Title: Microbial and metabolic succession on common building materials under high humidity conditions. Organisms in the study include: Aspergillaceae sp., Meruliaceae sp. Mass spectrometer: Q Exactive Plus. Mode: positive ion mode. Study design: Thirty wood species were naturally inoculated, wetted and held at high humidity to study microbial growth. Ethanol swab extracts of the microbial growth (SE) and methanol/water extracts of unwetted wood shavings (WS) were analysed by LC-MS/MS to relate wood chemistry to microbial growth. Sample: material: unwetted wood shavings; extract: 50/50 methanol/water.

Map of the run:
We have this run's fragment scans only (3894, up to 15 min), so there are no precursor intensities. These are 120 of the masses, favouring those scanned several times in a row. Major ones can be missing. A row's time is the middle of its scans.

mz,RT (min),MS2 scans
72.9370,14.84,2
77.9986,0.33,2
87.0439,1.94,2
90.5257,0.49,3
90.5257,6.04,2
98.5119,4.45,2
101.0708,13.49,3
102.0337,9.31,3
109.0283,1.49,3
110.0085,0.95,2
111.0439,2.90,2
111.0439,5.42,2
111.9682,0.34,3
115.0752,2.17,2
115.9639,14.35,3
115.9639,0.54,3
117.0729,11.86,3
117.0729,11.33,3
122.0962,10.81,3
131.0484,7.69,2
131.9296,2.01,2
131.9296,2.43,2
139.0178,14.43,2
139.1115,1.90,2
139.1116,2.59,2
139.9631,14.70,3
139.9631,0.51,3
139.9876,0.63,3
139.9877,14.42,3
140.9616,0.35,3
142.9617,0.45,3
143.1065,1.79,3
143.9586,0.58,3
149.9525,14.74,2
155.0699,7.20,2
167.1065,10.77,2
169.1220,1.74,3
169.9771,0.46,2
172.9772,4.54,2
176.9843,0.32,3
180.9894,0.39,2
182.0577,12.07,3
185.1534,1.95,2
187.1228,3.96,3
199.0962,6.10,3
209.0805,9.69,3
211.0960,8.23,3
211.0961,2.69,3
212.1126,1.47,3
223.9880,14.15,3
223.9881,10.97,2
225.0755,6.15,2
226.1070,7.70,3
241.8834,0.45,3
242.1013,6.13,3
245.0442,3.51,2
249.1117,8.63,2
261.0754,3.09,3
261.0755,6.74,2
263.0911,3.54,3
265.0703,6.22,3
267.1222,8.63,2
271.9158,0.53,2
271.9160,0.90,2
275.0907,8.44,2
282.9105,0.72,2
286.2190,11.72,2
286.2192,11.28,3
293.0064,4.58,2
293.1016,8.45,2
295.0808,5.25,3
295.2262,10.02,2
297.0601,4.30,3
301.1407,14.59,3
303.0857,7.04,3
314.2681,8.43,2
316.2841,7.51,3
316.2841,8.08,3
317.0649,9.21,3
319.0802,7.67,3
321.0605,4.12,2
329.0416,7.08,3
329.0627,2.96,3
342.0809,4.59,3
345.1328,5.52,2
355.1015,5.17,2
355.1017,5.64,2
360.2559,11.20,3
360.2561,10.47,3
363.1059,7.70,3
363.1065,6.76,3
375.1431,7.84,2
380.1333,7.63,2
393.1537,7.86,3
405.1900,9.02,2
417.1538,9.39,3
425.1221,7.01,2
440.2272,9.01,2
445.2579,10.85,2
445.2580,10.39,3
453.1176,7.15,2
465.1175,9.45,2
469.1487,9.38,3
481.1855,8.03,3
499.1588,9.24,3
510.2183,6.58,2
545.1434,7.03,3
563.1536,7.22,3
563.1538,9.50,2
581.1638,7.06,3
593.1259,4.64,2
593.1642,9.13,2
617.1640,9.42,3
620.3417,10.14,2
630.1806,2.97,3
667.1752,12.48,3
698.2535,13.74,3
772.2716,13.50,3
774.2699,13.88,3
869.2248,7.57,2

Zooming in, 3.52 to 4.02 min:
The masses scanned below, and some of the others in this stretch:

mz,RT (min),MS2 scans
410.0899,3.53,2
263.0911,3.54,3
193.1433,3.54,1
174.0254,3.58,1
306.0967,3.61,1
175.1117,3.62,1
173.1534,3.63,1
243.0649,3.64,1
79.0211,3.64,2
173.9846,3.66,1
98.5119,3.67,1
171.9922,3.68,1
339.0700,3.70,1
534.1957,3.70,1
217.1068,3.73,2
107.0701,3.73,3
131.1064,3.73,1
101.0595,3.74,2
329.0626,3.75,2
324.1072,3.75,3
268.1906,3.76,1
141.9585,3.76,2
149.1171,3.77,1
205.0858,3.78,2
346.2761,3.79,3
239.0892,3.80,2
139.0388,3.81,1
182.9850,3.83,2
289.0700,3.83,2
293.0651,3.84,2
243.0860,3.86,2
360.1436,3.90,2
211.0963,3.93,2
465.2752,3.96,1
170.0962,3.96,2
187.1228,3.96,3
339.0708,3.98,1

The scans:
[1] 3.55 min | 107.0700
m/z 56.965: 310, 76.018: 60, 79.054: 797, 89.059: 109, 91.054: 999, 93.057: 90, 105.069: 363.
The ion is C4H11O3+. Much of the strong signal is not assigned to this ion.

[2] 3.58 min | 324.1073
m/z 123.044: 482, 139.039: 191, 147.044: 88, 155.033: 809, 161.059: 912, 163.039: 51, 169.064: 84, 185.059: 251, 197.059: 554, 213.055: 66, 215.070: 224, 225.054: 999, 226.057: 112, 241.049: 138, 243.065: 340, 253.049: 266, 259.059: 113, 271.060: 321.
Likely formula C15H14O7 ([M+NH4]+, ion C15H18NO7+).
Fragment ions: m/z 271.060 C15H11O5+ loss of 2 H2O + NH3; m/z 259.059 C14H11O5+; m/z 253.049 C15H9O4+; m/z 243.065 C14H11O4+; m/z 241.049 C14H9O4+; m/z 225.054 C14H9O3+; m/z 215.070 C13H11O3+; m/z 213.055 C13H9O3+; m/z 197.059 C13H9O2+; m/z 185.059 C12H9O2+; m/z 169.064 C12H9O+; m/z 163.039 C9H7O3+; m/z 161.059 C10H9O2+; m/z 155.033 C7H7O4+; m/z 147.044 C9H7O2+; m/z 139.039 C7H7O3+; m/z 123.044 C7H7O2+

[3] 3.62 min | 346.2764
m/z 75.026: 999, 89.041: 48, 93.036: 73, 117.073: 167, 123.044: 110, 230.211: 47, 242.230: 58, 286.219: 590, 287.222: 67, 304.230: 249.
Ranked ion formulas (unconfirmed): C19H40NO2S+, score 0.56. If right, neutral C19H39NO2S, [M+H]+. Under C19H40NO2S+: peaks explained: 304.230 C16H34NO2S+, 286.219 C16H32NOS+, 230.211 C13H28NO2+, 117.073 C6H13S+, 93.036 C3H9OS+, 89.041 C4H9S+, 75.026 C3H7S+. Neutral losses: C3H6 to 304.230.

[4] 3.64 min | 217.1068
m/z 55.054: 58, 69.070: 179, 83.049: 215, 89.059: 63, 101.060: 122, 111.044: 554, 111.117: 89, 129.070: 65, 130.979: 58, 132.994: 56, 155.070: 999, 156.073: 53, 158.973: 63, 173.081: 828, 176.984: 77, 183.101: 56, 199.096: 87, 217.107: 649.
The ion is C10H17O5+.
Fragment ions: m/z 217.107 C10H17O5+ precursor; m/z 199.096 C10H15O4+ loss of H2O; m/z 173.081 C8H13O4+ loss of C2H4O; m/z 155.070 C8H11O3+ loss of C2H6O2; m/z 111.117 C8H15+; m/z 111.044 C6H7O2+; m/z 101.060 C5H9O2+; m/z 89.059 C4H9O2+; m/z 83.049 C5H7O+; m/z 69.070 C5H9+; m/z 55.054 C4H7+

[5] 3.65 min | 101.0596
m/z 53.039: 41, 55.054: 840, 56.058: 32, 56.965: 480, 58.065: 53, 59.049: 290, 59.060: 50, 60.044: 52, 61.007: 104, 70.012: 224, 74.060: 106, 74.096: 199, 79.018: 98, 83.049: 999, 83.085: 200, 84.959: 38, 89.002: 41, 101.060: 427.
The ion is C5H9O2+. May be an in-source fragment.
Fragment ions: m/z 101.060 C5H9O2+ precursor; m/z 83.049 C5H7O+ loss of H2O; m/z 59.049 C3H7O+ loss of C2H2O; m/z 55.054 C4H7+ loss of CH2O2; m/z 53.039 C4H5+ loss of CH4O2

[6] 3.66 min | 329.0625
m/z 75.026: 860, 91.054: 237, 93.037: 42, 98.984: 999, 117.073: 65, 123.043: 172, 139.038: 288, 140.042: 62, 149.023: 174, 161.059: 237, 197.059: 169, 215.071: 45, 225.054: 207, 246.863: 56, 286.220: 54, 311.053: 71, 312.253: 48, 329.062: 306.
Best ion formula, uncertain: C15H14NaO7+. Another ion of the same compound would help confirm this.
Fragment ions: m/z 329.062 C15H14NaO7+ precursor; m/z 311.053 C15H12NaO6+ loss of H2O; m/z 225.054 C14H9O3+; m/z 215.071 C13H11O3+; m/z 197.059 C13H9O2+; m/z 161.059 C10H9O2+; m/z 149.023 C8H5O3+; m/z 139.038 C7H7O3+; m/z 123.043 C7H7O2+; m/z 91.054 C7H7+

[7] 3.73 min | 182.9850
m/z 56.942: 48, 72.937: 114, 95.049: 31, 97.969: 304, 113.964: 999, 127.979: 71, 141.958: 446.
Reads as inorganic or metal-containing ion.

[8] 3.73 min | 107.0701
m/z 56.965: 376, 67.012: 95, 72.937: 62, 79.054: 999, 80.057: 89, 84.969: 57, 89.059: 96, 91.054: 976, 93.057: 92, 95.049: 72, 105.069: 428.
The ion is C4H11O3+. Much of the strong signal is not assigned to this ion.

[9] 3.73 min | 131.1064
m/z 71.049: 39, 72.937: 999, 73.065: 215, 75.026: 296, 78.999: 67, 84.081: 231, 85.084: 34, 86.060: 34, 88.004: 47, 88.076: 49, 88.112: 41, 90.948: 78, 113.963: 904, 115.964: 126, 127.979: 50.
By mass alone: 84.081 C5H10N+, 73.065 C4H9O+. Often a marker: 84.081 (lysine or pipecolate immonium); isomers are possible.

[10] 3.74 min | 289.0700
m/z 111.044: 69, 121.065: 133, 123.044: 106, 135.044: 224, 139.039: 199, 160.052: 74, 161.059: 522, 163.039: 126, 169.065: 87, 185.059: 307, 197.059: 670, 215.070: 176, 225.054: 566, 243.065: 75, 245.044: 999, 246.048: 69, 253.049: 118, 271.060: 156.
Likely formula C15H12O6 ([M+H]+, ion C15H13O6+).
Fragment ions: m/z 271.060 C15H11O5+ loss of H2O; m/z 253.049 C15H9O4+ loss of 2 H2O; m/z 245.044 C13H9O5+ loss of C2H4O; m/z 243.065 C14H11O4+ loss of CH2O2; m/z 225.054 C14H9O3+ loss of CH2O2 + H2O; m/z 215.070 C13H11O3+ loss of C2H2O3; m/z 197.059 C13H9O2+ loss of C2H4O4; m/z 185.059 C12H9O2+; m/z 169.065 C12H9O+; m/z 163.039 C9H7O3+; m/z 161.059 C10H9O2+; m/z 139.039 C7H7O3+; m/z 135.044 C8H7O2+; m/z 123.044 C7H7O2+; m/z 121.065 C8H9O+; m/z 111.044 C6H7O2+

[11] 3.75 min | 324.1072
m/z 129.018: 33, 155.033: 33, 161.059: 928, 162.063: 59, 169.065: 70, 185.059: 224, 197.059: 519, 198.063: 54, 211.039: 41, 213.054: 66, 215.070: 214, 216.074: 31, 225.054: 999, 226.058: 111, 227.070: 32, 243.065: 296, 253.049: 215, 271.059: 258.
Likely formula C15H14O7 ([M+NH4]+, ion C15H18NO7+).
Fragment ions: m/z 271.059 C15H11O5+ loss of 2 H2O + NH3; m/z 253.049 C15H9O4+; m/z 243.065 C14H11O4+; m/z 225.054 C14H9O3+; m/z 215.070 C13H11O3+; m/z 213.054 C13H9O3+; m/z 211.039 C13H7O3+; m/z 197.059 C13H9O2+; m/z 185.059 C12H9O2+; m/z 169.065 C12H9O+; m/z 161.059 C10H9O2+

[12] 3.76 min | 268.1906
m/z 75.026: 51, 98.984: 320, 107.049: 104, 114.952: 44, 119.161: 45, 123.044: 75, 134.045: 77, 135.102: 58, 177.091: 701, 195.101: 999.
The ion is C15H26NO3+.
Fragment ions: m/z 195.101 C11H15O3+ loss of C4H11N; m/z 135.102 C6H15O3+; m/z 123.044 C7H7O2+; m/z 107.049 C7H7O+

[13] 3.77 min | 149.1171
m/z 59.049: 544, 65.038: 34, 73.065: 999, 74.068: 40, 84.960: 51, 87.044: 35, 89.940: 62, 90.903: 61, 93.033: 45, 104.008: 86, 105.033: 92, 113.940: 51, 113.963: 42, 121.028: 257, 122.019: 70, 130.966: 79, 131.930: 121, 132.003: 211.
Likely formula C7H16O3 ([M+H]+, ion C7H17O3+). Likely class: Organooxygen compounds.
Fragment ions: m/z 73.065 C4H9O+ loss of C3H8O2; m/z 59.049 C3H7O+ loss of C4H10O2

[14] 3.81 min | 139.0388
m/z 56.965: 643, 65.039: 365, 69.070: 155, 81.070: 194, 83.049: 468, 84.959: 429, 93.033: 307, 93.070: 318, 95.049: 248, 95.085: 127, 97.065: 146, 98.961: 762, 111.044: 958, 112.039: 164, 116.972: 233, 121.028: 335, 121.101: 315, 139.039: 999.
The ion is C7H7O3+. May be an in-source fragment.

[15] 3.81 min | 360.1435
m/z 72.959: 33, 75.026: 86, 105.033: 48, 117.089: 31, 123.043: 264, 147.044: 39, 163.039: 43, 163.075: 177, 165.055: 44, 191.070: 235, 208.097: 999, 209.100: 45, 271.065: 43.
The ion is C19H22NO6+. Likely class: Flavonoids.
Fragment ions: m/z 208.097 C11H14NO3+; m/z 191.070 C11H11O3+; m/z 165.055 C9H9O3+; m/z 163.075 C10H11O2+; m/z 163.039 C9H7O3+; m/z 123.043 C7H7O2+; m/z 105.033 C7H5O+

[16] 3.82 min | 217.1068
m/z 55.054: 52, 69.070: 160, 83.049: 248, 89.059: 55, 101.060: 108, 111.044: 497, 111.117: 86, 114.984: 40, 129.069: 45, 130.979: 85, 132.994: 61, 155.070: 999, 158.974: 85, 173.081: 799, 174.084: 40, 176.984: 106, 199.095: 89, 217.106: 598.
The ion is C10H17O5+.
Fragment ions: m/z 217.106 C10H17O5+ precursor; m/z 199.095 C10H15O4+ loss of H2O; m/z 173.081 C8H13O4+ loss of C2H4O; m/z 155.070 C8H11O3+ loss of C2H6O2; m/z 111.117 C8H15+; m/z 111.044 C6H7O2+; m/z 101.060 C5H9O2+; m/z 89.059 C4H9O2+; m/z 83.049 C5H7O+; m/z 69.070 C5H9+; m/z 55.054 C4H7+

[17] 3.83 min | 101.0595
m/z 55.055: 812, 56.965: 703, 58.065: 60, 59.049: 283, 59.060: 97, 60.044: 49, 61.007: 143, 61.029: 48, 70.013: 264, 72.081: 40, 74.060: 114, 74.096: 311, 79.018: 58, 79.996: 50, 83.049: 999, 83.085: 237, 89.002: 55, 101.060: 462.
The ion is C5H9O2+. May be an in-source fragment.
Fragment ions: m/z 101.060 C5H9O2+ precursor; m/z 83.049 C5H7O+ loss of H2O; m/z 61.029 C2H5O2+ loss of C3H4; m/z 59.049 C3H7O+ loss of C2H2O; m/z 55.055 C4H7+ loss of CH2O2

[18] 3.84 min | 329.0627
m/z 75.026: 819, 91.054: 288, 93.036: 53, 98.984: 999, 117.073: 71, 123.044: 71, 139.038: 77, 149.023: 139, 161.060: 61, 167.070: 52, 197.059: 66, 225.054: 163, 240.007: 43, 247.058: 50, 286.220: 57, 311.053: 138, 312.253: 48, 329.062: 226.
Neutral losses: H2O to 311.053. By mass alone: 123.044 C7H7O2+, 91.054 C7H7+. Often a marker: 91.054 (benzyl or tropylium); isomers are possible.

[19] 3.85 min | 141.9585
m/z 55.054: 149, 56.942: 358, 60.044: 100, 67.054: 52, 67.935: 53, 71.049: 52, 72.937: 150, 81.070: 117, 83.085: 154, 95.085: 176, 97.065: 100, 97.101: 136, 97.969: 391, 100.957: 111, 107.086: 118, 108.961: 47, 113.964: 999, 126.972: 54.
Likely iron adduct ion: FeC3H4NO2+.

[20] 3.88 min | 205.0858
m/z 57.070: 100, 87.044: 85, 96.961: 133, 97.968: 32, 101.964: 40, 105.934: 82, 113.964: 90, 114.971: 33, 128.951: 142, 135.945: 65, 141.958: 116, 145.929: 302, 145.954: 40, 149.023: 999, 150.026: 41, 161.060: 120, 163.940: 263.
[M+H-H2O]+ of C12H14O4; best candidate, uncertain: Monobutyl phthalate, CCCCOC(=O)c1ccccc1C(=O)O. Likely class: Benzene and substituted derivatives.
Fragment ions: m/z 161.060 C10H9O2+ loss of C2H4O; m/z 149.023 C8H5O3+ loss of C4H8; m/z 87.044 C4H7O2+; m/z 57.070 C4H9+
Structure candidates for C12H14O4 [M+H-H2O]+, most likely first: Monobutyl phthalate, CCCCOC(=O)c1ccccc1C(=O)O 59%; not listed 41%

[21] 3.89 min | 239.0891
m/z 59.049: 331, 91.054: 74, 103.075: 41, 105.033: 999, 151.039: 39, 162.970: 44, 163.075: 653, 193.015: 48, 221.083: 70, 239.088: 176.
[M+Na]+ of C10H16O5; best candidate, uncertain: Lactone G (AA-DEG), O=C1CCCCC(=O)OCCOCCO1. Another ion of the same compound would help confirm this.
Fragment ions: m/z 239.088 C10H16NaO5+ precursor; m/z 163.075 C10H11O2+; m/z 105.033 C7H5O+; m/z 103.075 C5H11O2+; m/z 91.054 C7H7+; m/z 59.049 C3H7O+

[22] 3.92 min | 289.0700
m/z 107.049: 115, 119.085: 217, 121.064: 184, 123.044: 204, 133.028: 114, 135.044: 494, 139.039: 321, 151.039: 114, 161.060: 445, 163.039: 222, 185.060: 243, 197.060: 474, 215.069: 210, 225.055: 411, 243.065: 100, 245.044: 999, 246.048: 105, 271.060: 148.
Likely formula C15H12O6 ([M+H]+, ion C15H13O6+).
Fragment ions: m/z 271.060 C15H11O5+ loss of H2O; m/z 245.044 C13H9O5+ loss of C2H4O; m/z 243.065 C14H11O4+ loss of CH2O2; m/z 225.055 C14H9O3+ loss of CH2O2 + H2O; m/z 215.069 C13H11O3+ loss of C2H2O3; m/z 197.060 C13H9O2+ loss of C2H4O4; m/z 185.060 C12H9O2+; m/z 163.039 C9H7O3+; m/z 161.060 C10H9O2+; m/z 151.039 C8H7O3+; m/z 139.039 C7H7O3+; m/z 135.044 C8H7O2+; m/z 133.028 C8H5O2+; m/z 123.044 C7H7O2+; m/z 121.064 C8H9O+; m/z 107.049 C7H7O+

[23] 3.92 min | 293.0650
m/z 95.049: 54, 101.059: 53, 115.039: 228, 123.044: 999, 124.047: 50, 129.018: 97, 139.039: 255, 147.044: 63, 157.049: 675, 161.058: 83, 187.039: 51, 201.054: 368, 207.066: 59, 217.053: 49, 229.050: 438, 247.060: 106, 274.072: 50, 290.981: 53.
The ion is C14H13O7+.
Fragment ions: m/z 247.060 C13H11O5+ loss of CH2O2; m/z 229.050 C13H9O4+ loss of CH2O2 + H2O; m/z 207.066 C11H11O4+ loss of C3H2O3; m/z 201.054 C12H9O3+ loss of C2H4O4; m/z 187.039 C11H7O3+; m/z 161.058 C10H9O2+; m/z 157.049 C7H9O4+; m/z 147.044 C9H7O2+; m/z 139.039 C7H7O3+; m/z 129.018 C5H5O4+; m/z 123.044 C7H7O2+; m/z 115.039 C5H7O3+; m/z 95.049 C6H7O+

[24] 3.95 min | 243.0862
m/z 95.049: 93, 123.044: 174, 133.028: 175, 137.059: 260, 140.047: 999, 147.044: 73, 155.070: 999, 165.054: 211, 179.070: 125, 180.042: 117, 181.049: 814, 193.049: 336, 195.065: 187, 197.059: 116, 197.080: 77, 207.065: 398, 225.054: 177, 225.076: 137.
Likely formula C11H14O6 ([M+H]+, ion C11H15O6+). Likely class: Organooxygen compounds.
Fragment ions: m/z 225.076 C11H13O5+ loss of H2O; m/z 207.065 C11H11O4+ loss of 2 H2O; m/z 197.080 C10H13O4+ loss of CH2O2; m/z 195.065 C10H11O4+ loss of CH4O2; m/z 193.049 C10H9O4+; m/z 181.049 C9H9O4+ loss of C2H6O2; m/z 180.042 C9H8O4+•; m/z 179.070 C10H11O3+ loss of CH2O2 + H2O; m/z 165.054 C9H9O3+ loss of C2H6O3; m/z 155.070 C8H11O3+ loss of C3H4O3; m/z 147.044 C9H7O2+; m/z 140.047 C7H8O3+•; m/z 137.059 C8H9O2+; m/z 133.028 C8H5O2+; m/z 123.044 C7H7O2+; m/z 95.049 C6H7O+
Structure candidates for C11H14O6 [M+H]+, most likely first: 2,3-dihydroxy-1-(4-hydroxy-3,5-dimethoxyphenyl)propan-1-one, COc1cc(C(=O)C(O)CO)cc(OC)c1O 48%; methyl 2-hydroxy-2-(4-hydroxy-3,5-dimethoxyphenyl)acetate, COC(=O)C(O)c1cc(OC)c(O)c(OC)c1 4%; not listed 48%

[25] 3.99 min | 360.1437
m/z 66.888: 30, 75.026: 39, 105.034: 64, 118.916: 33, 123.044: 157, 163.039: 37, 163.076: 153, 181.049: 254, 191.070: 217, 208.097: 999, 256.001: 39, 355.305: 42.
The ion is C19H22NO6+.
Fragment ions: m/z 208.097 C11H14NO3+; m/z 191.070 C11H11O3+; m/z 181.049 C9H9O4+; m/z 163.076 C10H11O2+; m/z 123.044 C7H7O2+; m/z 105.034 C7H5O+

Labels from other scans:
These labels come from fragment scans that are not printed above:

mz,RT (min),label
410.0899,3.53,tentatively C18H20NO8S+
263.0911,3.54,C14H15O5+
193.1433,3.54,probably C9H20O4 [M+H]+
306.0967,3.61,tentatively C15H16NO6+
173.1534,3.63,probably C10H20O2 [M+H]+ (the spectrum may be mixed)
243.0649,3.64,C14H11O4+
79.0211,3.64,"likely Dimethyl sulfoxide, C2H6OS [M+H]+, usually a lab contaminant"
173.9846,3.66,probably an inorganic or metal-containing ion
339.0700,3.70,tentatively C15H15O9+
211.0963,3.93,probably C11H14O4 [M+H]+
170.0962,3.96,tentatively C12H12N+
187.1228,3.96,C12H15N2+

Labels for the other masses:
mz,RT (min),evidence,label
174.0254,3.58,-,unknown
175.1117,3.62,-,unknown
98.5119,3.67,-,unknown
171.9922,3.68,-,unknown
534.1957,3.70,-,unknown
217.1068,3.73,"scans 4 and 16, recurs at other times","C10H17O5+ (perhaps background, or a peak's tail)"
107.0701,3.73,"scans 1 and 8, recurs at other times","probably C4H11O3+ (the spectrum may be mixed) (perhaps background, or a peak's tail)"
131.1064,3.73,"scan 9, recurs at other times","unknown (perhaps background, or a peak's tail)"
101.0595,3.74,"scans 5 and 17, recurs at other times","C5H9O2+ (perhaps background, or a peak's tail)"
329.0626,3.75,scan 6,tentatively C15H14NaO7+
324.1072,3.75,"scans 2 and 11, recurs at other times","probably C15H14O7 [M+NH4]+ (perhaps background, or a peak's tail)"
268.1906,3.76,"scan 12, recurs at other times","C15H26NO3+ (perhaps background, or a peak's tail)"
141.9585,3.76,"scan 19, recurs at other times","probably an iron adduct ion (perhaps background, or a peak's tail)"
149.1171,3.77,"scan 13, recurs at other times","probably C7H16O3 [M+H]+ (perhaps background, or a peak's tail)"
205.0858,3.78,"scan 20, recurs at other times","tentatively Monobutyl phthalate, C12H14O4 [M+H-H2O]+, usually a lab contaminant (perhaps background, or a peak's tail)"
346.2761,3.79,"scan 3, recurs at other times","unknown (perhaps background, or a peak's tail)"
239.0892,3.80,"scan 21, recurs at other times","tentatively Lactone G (AA-DEG), C10H16O5 [M+Na]+, usually a lab contaminant (perhaps background, or a peak's tail)"
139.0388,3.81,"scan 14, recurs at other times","probably C7H7O3+ (perhaps background, or a peak's tail)"
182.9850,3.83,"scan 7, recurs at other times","probably an inorganic or metal-containing ion (perhaps background, or a peak's tail)"
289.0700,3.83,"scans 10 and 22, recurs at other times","probably C15H12O6 [M+H]+ (perhaps background, or a peak's tail)"
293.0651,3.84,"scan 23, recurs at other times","C14H13O7+ (perhaps background, or a peak's tail)"
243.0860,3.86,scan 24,probably C11H14O6 [M+H]+
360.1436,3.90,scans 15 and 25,C19H22NO6+
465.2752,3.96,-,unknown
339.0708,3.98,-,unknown